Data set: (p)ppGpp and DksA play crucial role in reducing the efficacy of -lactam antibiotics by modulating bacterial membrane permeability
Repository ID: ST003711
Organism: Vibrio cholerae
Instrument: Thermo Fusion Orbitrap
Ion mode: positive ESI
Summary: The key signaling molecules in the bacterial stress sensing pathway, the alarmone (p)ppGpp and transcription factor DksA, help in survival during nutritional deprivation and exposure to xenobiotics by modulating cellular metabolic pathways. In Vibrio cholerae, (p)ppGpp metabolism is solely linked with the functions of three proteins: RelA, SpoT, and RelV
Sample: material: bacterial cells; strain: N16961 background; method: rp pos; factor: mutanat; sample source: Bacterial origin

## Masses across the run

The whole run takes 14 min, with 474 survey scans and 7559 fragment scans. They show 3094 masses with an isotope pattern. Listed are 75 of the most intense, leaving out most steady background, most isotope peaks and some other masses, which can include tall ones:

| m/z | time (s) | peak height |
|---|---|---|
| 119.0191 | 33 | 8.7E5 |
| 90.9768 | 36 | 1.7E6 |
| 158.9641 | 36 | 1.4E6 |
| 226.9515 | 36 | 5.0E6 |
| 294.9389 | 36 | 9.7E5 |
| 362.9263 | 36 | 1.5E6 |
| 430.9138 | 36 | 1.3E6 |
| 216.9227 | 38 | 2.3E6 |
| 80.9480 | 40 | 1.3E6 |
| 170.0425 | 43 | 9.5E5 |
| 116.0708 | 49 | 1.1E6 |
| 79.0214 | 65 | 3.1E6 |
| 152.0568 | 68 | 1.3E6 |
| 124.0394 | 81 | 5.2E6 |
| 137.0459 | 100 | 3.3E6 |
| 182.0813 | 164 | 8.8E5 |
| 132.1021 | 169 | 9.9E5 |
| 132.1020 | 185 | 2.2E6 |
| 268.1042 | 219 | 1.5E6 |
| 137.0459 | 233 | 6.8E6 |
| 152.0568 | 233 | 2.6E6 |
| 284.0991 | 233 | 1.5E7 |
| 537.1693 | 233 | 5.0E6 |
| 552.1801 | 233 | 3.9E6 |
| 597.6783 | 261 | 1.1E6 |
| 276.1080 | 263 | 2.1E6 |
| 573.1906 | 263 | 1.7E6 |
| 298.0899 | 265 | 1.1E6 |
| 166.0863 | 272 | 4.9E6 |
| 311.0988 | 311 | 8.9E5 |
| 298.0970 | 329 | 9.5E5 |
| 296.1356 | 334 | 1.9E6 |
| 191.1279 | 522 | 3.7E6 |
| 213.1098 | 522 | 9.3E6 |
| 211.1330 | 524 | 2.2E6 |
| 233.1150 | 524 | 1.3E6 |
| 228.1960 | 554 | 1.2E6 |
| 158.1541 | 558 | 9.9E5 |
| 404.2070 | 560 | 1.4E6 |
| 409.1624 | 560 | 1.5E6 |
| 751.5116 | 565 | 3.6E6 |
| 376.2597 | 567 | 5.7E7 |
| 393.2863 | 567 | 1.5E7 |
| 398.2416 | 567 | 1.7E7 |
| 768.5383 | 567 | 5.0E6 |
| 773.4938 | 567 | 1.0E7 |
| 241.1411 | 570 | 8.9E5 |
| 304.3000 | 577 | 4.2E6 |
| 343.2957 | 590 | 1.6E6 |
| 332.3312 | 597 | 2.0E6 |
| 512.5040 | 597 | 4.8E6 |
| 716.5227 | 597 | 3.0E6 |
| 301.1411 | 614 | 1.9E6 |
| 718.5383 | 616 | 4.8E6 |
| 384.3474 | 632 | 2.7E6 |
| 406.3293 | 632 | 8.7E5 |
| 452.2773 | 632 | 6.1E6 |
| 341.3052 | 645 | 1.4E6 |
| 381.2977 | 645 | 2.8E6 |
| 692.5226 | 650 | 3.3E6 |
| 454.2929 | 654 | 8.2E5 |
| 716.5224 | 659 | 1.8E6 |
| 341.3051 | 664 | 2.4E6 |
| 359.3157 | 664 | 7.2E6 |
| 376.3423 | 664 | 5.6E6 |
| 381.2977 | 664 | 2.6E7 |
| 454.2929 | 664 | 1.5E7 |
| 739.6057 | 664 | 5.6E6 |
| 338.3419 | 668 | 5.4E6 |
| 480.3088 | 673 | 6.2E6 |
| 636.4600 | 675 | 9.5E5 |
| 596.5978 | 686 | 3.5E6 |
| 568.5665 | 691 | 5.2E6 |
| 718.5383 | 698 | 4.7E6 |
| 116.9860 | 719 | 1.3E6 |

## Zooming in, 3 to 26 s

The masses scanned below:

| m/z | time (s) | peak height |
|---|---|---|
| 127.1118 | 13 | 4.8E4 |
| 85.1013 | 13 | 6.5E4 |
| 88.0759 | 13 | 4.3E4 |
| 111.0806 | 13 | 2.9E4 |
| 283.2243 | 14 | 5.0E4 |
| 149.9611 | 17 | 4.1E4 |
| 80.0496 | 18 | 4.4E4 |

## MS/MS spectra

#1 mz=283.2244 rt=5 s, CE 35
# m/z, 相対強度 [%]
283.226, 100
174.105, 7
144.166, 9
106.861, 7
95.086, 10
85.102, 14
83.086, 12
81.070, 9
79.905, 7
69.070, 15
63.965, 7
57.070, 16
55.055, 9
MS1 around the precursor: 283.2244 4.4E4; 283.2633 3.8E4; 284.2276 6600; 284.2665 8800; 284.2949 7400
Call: Ion C15H32NaO3+, likely [M+Na]+ of C15H32O3; structure open. Estimated probability 0.90. Class: Organooxygen compounds. Another ion of the same compound would help confirm this.
Fragment ions:
- 55.055 C4H7+
- 57.070 C4H9+
- 69.070 C5H9+
- 81.070 C6H9+
- 83.086 C6H11+
- 85.102 C6H13+
- 95.086 C7H11+
- 283.226 C15H32NaO3+ precursor

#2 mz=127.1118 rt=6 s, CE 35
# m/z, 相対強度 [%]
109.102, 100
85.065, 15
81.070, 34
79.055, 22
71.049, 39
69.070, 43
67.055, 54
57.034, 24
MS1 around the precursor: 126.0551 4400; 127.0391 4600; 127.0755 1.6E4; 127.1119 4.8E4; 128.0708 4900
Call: Ion C8H15O+, likely [M+H]+ of C8H14O; structure open. Estimated probability 0.92.
Fragment ions:
- 57.034 C3H5O+
- 67.055 C5H7+
- 69.070 C5H9+
- 71.049 C4H7O+
- 79.055 C6H7+
- 81.070 C6H9+
- 85.065 C5H9O+
- 109.102 C8H13+

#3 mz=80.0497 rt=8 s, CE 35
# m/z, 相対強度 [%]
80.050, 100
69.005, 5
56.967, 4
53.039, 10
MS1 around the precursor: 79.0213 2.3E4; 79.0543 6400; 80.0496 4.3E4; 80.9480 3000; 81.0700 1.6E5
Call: Ion formula probably C5H6N+. Estimated probability 0.77.
Fragment ions:
- 53.039 C4H5+
- 80.050 C5H6N+ precursor

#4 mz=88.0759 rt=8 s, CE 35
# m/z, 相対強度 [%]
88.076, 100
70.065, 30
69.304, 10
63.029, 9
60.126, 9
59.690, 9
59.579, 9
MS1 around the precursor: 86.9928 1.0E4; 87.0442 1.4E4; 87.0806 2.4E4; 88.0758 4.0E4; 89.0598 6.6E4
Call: Ion formula C4H10NO+; adduct and structure open. A better scan would help confirm this.

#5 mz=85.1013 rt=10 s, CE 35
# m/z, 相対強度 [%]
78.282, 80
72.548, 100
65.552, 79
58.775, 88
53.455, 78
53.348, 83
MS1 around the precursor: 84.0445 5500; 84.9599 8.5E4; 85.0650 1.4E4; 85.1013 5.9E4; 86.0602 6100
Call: Ion formula probably C6H13+. A better scan would help confirm this. Much of the strong signal is not assigned to this ion. The spectrum may be mixed.

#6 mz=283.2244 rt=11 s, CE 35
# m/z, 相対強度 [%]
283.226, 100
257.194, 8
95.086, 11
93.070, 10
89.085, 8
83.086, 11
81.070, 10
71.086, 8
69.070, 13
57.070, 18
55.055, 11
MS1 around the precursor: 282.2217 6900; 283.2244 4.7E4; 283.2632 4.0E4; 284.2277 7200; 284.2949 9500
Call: Ion C15H32NaO3+, likely [M+Na]+ of C15H32O3; structure open. Estimated probability 0.90. Class: Organooxygen compounds. Another ion of the same compound would help confirm this.
Fragment ions:
- 55.055 C4H7+
- 57.070 C4H9+
- 69.070 C5H9+
- 71.086 C5H11+
- 81.070 C6H9+
- 83.086 C6H11+
- 93.070 C7H9+
- 95.086 C7H11+
- 283.226 C15H32NaO3+ precursor

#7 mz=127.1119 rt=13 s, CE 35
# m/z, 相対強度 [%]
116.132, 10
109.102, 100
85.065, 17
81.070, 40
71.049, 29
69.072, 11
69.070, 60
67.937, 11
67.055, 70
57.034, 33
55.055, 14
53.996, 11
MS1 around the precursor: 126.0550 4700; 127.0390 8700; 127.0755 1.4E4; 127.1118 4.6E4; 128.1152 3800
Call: Ion C8H15O+, likely [M+H]+ of C8H14O; structure open. Estimated probability 0.91.
Fragment ions:
- 55.055 C4H7+
- 57.034 C3H5O+
- 67.055 C5H7+
- 69.070 C5H9+
- 71.049 C4H7O+
- 81.070 C6H9+
- 85.065 C5H9O+
- 109.102 C8H13+

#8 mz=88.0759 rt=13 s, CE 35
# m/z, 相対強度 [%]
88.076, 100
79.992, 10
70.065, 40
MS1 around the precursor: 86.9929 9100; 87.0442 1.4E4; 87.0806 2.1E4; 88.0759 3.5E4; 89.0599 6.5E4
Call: Ion C4H10NO+, likely [M+H]+ of C4H9NO; structure open. A better scan would help confirm this. Estimated probability 0.84.
Fragment ions:
- 70.065 C4H8N+
- 88.076 C4H10NO+ precursor
Candidates for C4H9NO [M+H]+, with the chance of each:
- 2-(1-Aziridinyl)ethanol, OCCN1CC1 0.29
- 3-aminobut-3-en-2-ol, C=C(N)C(C)O 0.07
- (1-methylaziridin-2-yl)methanol, CN1CC1CO 0.04
- none of these 0.60

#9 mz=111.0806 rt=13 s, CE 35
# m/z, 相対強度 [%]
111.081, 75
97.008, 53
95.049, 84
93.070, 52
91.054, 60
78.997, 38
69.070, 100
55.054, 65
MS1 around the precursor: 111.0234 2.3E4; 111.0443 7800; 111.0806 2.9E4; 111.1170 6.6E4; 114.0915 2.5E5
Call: Ion C7H11O+, likely [M+H]+ of C7H10O; structure open. Estimated probability 0.80. The spectrum may be mixed.
Fragment ions:
- 55.054 C4H7+
- 69.070 C5H9+
- 93.070 C7H9+
- 95.049 C6H7O+
- 111.081 C7H11O+ precursor

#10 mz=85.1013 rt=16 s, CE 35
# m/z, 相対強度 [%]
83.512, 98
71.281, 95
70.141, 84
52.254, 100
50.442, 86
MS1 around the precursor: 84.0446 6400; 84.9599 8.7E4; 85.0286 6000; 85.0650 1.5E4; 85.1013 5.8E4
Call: Ion formula C6H13+; adduct and structure open. A better scan would help confirm this. Much of the strong signal is not assigned to this ion. The spectrum may be mixed.

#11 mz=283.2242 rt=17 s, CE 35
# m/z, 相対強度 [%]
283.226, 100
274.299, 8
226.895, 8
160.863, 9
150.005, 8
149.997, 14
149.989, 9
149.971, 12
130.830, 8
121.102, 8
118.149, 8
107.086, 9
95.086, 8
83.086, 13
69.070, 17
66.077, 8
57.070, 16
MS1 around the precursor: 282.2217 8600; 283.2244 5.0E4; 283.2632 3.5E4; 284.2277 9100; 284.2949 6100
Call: Ion formula C15H32NaO3+; adduct and structure open. Another ion of the same compound would help confirm this.

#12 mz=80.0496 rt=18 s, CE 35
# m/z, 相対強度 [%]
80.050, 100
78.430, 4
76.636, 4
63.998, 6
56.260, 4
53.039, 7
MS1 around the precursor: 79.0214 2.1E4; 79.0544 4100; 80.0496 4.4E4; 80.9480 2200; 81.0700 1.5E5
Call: Ion formula probably C5H6N+.

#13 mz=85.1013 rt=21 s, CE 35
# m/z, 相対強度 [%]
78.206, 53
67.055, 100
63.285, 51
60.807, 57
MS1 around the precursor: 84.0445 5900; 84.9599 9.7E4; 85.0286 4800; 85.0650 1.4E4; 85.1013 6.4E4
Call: Ion formula probably C6H13+. A better scan would help confirm this. Much of the strong signal is not assigned to this ion. The spectrum may be mixed.

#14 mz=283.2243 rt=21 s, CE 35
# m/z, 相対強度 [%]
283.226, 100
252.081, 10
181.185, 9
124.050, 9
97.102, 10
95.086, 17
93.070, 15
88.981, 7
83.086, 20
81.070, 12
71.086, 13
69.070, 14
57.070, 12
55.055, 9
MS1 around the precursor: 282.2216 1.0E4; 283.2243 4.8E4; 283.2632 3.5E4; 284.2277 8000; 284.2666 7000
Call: Ion C15H32NaO3+, likely [M+Na]+ of C15H32O3; structure open. Estimated probability 0.90. Class: Organooxygen compounds. Another ion of the same compound would help confirm this.
Fragment ions:
- 55.055 C4H7+
- 57.070 C4H9+
- 69.070 C5H9+
- 71.086 C5H11+
- 81.070 C6H9+
- 83.086 C6H11+
- 93.070 C7H9+
- 95.086 C7H11+
- 97.102 C7H13+
- 283.226 C15H32NaO3+ precursor

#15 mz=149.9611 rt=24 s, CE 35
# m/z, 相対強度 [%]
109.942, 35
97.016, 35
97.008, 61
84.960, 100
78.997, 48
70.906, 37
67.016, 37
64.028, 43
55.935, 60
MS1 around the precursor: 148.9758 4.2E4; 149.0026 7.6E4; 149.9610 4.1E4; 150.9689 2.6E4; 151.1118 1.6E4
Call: Likely inorganic or metal-containing ion. A better scan would help confirm this. Estimated probability 0.78.

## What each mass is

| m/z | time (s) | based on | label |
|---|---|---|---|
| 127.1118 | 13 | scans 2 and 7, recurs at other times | probably C8H14O [M+H]+ (perhaps background, or a peak's tail) |
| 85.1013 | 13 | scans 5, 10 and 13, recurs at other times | tentatively C6H13+ (the spectrum may be mixed) (perhaps background, or a peak's tail) |
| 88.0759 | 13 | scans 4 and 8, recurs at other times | probably C4H9NO [M+H]+ (perhaps background, or a peak's tail) |
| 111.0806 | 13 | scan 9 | probably C7H10O [M+H]+ (the spectrum may be mixed) |
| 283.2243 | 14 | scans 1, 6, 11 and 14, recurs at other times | probably C15H32O3 [M+Na]+ (perhaps background, or a peak's tail) |
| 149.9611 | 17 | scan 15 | probably an inorganic or metal-containing ion |
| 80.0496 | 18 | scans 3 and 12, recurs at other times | tentatively C5H6N+ (perhaps background, or a peak's tail) |